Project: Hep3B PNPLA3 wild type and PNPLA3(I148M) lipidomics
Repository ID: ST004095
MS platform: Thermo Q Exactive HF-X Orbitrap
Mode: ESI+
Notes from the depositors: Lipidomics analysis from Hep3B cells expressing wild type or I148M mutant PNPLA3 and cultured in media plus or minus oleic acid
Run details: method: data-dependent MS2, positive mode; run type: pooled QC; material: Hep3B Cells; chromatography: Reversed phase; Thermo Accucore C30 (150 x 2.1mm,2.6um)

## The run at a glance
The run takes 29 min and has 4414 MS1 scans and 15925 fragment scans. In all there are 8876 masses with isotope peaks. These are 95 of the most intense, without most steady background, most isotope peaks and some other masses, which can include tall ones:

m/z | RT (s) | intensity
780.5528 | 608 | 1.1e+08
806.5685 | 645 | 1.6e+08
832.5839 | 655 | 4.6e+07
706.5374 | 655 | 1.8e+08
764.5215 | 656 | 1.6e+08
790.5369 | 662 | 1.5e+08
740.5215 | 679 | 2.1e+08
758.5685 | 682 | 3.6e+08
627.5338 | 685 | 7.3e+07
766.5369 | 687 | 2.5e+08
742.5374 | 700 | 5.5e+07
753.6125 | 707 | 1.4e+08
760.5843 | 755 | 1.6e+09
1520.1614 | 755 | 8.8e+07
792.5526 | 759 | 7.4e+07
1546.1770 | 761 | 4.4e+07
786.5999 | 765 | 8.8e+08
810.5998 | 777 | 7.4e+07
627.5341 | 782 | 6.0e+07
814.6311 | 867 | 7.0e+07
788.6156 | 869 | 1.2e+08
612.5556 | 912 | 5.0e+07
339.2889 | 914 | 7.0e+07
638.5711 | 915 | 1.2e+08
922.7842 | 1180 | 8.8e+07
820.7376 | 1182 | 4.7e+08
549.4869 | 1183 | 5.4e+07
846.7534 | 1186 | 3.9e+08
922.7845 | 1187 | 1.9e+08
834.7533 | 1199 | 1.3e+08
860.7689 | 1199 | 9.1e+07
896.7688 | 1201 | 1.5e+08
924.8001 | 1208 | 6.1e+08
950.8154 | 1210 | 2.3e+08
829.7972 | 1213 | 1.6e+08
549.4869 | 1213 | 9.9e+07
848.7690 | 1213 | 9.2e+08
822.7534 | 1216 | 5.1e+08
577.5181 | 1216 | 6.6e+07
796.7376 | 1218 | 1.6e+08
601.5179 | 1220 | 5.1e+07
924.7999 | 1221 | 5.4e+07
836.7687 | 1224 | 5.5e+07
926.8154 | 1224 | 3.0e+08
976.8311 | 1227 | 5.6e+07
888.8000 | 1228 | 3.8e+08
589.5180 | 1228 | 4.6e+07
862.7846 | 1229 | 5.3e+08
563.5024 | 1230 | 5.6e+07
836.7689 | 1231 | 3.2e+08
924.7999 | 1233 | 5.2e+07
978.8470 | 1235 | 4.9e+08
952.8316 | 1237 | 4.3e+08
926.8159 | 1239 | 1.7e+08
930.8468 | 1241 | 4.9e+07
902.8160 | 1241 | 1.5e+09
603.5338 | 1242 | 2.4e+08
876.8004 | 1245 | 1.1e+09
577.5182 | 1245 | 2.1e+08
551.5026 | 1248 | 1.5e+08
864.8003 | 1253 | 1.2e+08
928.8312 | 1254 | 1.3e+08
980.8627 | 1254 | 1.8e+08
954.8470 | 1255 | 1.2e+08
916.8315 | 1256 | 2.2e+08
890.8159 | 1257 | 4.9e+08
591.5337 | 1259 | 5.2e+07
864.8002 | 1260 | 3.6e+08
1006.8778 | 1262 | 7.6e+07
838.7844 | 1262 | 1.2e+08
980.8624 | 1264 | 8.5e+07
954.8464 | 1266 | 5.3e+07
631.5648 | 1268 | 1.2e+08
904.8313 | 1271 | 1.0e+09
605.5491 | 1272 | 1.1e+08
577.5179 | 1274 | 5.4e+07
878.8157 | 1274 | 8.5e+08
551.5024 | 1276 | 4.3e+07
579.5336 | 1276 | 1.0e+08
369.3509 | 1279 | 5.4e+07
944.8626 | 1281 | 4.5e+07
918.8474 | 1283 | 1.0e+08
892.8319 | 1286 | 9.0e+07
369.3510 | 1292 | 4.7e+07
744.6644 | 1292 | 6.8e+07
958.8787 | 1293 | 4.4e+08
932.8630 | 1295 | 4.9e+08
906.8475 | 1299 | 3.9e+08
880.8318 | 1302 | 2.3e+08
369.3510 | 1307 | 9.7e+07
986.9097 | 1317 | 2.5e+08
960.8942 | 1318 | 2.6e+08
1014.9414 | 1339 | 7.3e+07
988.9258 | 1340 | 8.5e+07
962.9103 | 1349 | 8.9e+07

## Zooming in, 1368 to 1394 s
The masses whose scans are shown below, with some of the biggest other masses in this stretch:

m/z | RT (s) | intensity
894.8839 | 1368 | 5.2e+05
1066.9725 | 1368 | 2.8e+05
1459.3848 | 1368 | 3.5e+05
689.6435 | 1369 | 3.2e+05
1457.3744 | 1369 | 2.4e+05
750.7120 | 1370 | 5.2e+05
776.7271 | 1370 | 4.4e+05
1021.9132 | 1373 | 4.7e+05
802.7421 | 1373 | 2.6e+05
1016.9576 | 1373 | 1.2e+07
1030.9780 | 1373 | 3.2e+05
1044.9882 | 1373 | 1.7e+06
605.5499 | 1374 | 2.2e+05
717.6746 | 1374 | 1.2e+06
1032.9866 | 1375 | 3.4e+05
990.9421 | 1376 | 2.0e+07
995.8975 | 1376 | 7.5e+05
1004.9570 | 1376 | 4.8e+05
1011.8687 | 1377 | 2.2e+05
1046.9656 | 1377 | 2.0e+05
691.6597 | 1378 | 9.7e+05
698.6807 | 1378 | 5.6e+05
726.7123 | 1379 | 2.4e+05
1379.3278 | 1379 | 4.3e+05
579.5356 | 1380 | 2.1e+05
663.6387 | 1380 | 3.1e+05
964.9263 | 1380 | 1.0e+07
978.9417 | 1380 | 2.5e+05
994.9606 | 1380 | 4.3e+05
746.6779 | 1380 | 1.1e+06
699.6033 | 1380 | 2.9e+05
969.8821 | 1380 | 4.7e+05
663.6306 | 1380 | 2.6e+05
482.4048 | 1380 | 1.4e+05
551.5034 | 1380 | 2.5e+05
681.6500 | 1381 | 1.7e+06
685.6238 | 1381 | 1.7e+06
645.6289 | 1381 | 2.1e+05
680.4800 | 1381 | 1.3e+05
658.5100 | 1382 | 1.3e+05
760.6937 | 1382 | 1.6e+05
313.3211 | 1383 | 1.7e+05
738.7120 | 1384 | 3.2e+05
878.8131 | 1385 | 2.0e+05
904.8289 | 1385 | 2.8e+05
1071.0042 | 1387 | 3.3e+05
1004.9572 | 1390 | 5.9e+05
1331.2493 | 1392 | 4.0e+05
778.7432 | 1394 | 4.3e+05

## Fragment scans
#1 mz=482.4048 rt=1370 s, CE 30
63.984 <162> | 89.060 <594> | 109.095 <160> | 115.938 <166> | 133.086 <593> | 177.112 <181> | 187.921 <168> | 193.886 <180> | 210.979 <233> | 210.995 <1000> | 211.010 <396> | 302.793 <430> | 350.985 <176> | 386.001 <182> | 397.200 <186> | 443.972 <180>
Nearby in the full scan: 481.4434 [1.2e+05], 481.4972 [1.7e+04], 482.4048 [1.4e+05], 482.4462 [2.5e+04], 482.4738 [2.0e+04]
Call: Best ion formula, uncertain: C25H56NO7+. This spectrum alone may not be enough to confirm it. Some main peaks are unassigned, so the spectrum may be mixed.

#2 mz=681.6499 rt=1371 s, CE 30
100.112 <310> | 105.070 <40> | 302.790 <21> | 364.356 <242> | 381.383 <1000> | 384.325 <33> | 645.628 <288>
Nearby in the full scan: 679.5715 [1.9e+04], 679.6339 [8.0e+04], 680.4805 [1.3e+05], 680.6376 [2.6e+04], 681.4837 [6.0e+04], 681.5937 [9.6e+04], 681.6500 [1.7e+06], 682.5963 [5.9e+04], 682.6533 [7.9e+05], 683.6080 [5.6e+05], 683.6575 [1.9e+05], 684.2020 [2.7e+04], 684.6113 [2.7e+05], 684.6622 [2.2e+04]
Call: Composition C42H85N2O4+; not identified further.

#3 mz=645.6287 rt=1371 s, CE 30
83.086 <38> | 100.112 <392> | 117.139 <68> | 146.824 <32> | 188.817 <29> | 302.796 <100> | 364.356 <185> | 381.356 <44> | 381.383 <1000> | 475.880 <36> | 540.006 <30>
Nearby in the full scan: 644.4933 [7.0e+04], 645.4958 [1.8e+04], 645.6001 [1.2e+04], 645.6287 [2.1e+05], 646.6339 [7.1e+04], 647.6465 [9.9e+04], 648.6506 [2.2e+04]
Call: Composition C42H81N2O2+; not identified further.

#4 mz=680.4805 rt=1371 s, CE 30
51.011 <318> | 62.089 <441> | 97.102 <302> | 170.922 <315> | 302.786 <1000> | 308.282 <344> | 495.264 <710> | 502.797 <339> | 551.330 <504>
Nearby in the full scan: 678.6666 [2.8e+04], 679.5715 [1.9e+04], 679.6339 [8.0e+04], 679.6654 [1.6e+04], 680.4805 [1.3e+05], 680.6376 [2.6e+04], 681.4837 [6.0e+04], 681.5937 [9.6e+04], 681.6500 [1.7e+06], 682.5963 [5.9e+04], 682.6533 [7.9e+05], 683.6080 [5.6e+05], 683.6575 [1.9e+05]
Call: Best ion formula, uncertain: C42H67NO4P+. This ion alone may not settle the call. Some main peaks are unassigned, so the spectrum may be mixed.

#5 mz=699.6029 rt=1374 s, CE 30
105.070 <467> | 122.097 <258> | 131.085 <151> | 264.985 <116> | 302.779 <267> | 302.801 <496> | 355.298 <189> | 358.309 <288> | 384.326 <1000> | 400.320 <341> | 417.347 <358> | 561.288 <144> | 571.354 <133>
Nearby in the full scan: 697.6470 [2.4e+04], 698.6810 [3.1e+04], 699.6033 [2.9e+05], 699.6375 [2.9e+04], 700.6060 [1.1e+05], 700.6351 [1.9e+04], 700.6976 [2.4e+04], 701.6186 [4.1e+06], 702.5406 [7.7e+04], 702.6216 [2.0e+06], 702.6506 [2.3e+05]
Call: Formula: undetermined. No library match.

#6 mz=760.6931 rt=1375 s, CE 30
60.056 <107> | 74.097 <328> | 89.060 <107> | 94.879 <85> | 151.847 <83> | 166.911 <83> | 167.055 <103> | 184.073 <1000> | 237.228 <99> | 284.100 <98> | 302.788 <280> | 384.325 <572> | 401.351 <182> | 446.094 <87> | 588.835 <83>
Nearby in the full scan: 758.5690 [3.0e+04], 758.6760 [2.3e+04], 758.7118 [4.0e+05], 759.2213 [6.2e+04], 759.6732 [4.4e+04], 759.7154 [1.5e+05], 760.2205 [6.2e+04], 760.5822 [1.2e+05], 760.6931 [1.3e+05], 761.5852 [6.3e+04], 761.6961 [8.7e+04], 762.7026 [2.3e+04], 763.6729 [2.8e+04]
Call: Formula: undetermined. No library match. The spectrum may be mixed.

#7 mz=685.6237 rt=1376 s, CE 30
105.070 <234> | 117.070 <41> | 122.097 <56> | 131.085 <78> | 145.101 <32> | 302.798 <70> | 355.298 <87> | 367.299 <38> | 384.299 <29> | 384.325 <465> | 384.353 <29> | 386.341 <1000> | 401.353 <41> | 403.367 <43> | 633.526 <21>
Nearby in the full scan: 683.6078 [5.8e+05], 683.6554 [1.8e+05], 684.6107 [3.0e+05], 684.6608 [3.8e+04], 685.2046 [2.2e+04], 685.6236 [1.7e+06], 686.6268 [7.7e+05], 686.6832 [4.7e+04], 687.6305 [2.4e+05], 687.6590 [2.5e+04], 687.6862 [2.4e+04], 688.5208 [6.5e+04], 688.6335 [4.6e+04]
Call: Best ion formula, uncertain: C44H81N2O3+.

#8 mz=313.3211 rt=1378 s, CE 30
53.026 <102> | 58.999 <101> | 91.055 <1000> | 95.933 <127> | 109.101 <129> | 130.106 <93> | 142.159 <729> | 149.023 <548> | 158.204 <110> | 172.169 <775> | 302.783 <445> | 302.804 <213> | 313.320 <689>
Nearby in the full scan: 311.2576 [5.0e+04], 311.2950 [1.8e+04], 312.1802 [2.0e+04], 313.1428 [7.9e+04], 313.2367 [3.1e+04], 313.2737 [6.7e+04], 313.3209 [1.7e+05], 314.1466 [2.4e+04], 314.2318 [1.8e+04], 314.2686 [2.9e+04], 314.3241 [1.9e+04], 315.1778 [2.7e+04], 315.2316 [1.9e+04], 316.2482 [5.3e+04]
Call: Likely formula C19H40N2O ([M+H]+, ion C19H41N2O+). Estimated probability 0.84. The spectrum may be mixed.
Peak assignments: 91.055 = C7H7+; 109.101 = C8H13+; 142.159 = C9H20N+ loss of C10H21NO; 172.169 = C10H22NO+ loss of C9H19N; 313.320 = C19H41N2O+ (precursor)

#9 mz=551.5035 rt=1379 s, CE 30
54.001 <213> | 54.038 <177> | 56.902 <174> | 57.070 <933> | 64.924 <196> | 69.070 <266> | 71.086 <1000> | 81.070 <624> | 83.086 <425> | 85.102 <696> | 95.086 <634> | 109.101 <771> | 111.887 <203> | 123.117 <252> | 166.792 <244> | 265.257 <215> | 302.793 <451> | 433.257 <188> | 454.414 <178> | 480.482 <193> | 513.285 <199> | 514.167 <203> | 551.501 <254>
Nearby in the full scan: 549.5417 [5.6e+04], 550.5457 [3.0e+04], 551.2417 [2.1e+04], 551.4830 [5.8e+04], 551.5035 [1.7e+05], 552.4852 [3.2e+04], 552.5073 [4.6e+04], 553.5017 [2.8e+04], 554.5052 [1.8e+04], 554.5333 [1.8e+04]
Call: Composition C35H67O4+; not identified further. Estimated probability 0.91. Class: Glycerolipids.
Peak assignments: 57.070 = C4H9+; 69.070 = C5H9+; 71.086 = C5H11+; 81.070 = C6H9+; 83.086 = C6H11+; 85.102 = C6H13+; 95.086 = C7H11+; 109.101 = C8H13+; 123.117 = C9H15+; 551.501 = C35H67O4+ (precursor)

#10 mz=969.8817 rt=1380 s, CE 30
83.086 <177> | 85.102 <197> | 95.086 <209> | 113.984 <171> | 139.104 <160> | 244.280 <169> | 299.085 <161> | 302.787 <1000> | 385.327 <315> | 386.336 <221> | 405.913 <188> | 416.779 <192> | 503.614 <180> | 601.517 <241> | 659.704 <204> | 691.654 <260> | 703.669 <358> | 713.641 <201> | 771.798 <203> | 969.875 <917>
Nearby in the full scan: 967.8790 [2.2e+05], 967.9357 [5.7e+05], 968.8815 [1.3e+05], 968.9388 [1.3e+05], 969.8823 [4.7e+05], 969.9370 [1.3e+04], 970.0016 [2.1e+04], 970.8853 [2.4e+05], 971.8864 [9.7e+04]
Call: Formula: undetermined. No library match.

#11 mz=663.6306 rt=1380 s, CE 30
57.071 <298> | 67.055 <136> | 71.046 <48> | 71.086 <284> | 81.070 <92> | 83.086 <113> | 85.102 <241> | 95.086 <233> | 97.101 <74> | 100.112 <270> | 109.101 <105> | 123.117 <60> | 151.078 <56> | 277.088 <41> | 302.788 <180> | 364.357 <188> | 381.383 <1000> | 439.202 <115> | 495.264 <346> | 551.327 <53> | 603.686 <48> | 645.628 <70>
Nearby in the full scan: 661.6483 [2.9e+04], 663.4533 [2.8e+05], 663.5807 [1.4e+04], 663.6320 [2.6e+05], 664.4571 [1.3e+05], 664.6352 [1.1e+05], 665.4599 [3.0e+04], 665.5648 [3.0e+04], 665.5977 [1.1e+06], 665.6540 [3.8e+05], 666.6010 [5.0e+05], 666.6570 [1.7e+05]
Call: Formula: undetermined. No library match. The spectrum may be mixed.

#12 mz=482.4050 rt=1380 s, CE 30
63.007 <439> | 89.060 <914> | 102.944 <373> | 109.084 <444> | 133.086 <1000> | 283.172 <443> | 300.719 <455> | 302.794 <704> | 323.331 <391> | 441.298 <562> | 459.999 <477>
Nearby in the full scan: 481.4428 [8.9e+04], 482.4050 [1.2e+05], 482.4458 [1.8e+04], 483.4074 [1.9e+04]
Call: Best ion formula, uncertain: C25H56NO7+. This spectrum alone may not be enough to confirm it. Some main peaks are unassigned, so the spectrum may be mixed.

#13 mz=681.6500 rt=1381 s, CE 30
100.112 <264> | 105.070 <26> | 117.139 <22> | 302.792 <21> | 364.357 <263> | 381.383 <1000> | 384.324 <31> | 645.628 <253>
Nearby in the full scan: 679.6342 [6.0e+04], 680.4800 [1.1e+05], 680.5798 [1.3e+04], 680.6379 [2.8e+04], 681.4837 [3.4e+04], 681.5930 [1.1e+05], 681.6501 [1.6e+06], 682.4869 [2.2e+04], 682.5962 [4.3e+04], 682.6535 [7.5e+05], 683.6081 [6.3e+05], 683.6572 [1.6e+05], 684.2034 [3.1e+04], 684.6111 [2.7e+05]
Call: Composition C42H85N2O4+; not identified further.

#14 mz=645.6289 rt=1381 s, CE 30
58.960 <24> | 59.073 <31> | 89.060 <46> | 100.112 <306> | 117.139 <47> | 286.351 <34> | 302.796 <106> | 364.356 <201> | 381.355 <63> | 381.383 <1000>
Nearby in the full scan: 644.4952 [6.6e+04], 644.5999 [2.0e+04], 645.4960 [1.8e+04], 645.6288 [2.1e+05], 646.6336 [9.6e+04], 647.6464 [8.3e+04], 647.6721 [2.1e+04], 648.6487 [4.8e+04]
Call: Composition C42H81N2O2+; not identified further.

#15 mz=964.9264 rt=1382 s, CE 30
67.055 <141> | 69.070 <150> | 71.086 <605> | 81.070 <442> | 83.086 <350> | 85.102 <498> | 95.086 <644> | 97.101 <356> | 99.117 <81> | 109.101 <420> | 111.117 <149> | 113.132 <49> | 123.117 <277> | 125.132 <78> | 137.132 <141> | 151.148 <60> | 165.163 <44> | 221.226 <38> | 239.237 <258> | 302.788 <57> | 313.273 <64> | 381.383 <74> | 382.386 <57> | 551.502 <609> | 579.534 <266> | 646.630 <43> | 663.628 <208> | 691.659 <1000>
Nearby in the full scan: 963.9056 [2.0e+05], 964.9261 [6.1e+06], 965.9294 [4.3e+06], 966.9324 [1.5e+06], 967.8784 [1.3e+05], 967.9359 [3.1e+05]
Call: triacylglycerol; TG 58:0; C61H118O6; [M+NH4]+.
Peak assignments: 67.055 = C5H7+; 69.070 = C5H9+; 71.086 = C5H11+; 81.070 = C6H9+; 83.086 = C6H11+; 85.102 = C6H13+; 95.086 = C7H11+; 97.101 = C7H13+; 99.117 = C7H15+; 109.101 = C8H13+; 111.117 = C8H15+; 113.132 = C8H17+; 123.117 = C9H15+; 125.132 = C9H17+; 137.132 = C10H17+; 151.148 = C11H19+; 165.163 = C12H21+; 239.237 = C16H31O+

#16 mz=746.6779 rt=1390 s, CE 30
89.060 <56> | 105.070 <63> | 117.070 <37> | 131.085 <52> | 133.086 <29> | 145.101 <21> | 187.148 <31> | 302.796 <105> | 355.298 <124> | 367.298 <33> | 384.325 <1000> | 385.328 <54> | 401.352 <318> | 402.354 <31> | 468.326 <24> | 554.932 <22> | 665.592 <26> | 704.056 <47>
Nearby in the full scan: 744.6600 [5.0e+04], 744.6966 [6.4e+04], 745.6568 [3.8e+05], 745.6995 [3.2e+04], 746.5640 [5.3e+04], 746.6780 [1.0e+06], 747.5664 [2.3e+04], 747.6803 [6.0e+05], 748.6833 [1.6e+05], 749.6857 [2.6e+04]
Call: Formula: undetermined. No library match.

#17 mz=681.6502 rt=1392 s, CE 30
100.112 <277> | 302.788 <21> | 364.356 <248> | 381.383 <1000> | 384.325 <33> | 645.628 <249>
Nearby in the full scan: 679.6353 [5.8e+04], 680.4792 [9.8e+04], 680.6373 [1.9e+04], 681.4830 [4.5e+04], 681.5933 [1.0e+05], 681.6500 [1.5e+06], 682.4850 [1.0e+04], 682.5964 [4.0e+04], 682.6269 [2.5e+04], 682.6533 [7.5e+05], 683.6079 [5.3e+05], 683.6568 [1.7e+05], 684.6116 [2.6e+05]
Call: Composition C42H85N2O4+; not identified further.

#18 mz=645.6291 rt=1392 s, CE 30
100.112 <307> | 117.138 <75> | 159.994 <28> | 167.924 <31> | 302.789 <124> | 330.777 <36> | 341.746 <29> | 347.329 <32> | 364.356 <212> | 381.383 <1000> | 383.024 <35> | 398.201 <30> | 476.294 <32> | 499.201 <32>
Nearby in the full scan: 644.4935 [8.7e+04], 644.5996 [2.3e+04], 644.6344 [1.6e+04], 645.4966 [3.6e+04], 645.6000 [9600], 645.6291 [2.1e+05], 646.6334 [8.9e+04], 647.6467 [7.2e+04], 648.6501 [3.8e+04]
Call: Formula: undetermined. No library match.

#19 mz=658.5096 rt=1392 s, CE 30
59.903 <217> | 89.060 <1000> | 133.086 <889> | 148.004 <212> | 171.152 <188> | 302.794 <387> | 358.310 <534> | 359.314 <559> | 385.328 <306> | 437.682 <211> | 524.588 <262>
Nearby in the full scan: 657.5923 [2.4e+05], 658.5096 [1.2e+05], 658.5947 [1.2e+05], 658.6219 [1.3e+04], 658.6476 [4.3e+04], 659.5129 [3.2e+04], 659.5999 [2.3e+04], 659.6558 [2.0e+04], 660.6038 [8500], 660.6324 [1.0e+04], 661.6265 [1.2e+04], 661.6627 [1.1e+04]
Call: Best ion formula, uncertain: C33H72NO11+. The spectrum may be mixed.

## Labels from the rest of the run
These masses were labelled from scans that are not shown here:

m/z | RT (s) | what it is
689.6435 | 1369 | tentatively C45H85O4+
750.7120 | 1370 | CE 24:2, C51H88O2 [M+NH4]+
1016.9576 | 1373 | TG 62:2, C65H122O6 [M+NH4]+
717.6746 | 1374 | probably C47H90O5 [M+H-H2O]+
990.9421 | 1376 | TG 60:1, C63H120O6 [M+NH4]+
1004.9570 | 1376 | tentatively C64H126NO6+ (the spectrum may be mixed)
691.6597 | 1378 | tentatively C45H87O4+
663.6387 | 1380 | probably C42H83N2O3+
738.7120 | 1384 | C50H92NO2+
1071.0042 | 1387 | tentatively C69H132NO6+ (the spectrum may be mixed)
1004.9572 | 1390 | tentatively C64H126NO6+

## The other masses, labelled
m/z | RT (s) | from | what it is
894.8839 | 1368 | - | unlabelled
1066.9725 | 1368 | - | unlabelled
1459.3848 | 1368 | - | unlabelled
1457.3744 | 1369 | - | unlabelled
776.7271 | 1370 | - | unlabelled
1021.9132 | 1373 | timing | probably [M+Na]+ of the molecule that gives 1016.9576 (TG 62:2)
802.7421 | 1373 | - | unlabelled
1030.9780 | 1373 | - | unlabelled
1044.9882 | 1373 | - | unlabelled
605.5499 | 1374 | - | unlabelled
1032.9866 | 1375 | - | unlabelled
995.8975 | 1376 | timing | probably [M+Na]+ of the molecule that gives 990.9421 (TG 60:1)
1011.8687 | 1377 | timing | probably [M+K]+ of the molecule that gives 990.9421 (TG 60:1)
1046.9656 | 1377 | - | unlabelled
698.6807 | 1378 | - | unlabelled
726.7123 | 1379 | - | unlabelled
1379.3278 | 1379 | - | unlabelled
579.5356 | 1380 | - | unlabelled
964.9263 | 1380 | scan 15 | TG 58:0, C61H118O6 [M+NH4]+
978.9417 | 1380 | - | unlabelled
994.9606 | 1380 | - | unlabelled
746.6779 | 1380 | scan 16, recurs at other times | unlabelled (perhaps background, or a peak's tail)
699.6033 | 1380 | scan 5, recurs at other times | unlabelled (perhaps background, or a peak's tail)
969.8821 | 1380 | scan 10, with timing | probably [M+Na]+ of the molecule that gives 964.9263 (TG 58:0)
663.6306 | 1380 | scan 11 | unlabelled
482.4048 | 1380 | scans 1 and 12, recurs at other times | tentatively C25H56NO7+ (the spectrum may be mixed) (perhaps background, or a peak's tail)
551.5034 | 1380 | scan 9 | C35H67O4+
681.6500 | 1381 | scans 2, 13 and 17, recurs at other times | probably C42H85N2O4+ (perhaps background, or a peak's tail)
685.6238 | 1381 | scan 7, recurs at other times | tentatively C44H81N2O3+ (perhaps background, or a peak's tail)
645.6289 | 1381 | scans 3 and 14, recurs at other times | probably C42H81N2O2+ (perhaps background, or a peak's tail)
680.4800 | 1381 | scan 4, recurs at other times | tentatively C42H67NO4P+ (the spectrum may be mixed) (perhaps background, or a peak's tail)
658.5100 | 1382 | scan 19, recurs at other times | tentatively C33H72NO11+ (the spectrum may be mixed) (perhaps background, or a peak's tail)
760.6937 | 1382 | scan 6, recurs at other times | unlabelled (perhaps background, or a peak's tail)
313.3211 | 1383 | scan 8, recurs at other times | probably C19H40N2O [M+H]+ (the spectrum may be mixed) (perhaps background, or a peak's tail)
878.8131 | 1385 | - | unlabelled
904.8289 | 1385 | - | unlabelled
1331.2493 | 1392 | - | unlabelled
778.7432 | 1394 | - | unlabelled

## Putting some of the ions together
- At 1373 s, 2 masses probably come from one molecule, TG 62:2 (C65H122O6): 1016.9576 [M+NH4]+ and 1021.9132 [M+Na]+.
- At 1376 s, 3 masses probably come from one molecule, TG 60:1 (C63H120O6): 990.9421 [M+NH4]+, 995.8975 [M+Na]+ and 1011.8687 [M+K]+.
- At 1380 s, 2 masses probably come from one molecule, TG 58:0 (C61H118O6): 964.9263 [M+NH4]+ and 969.8821 [M+Na]+.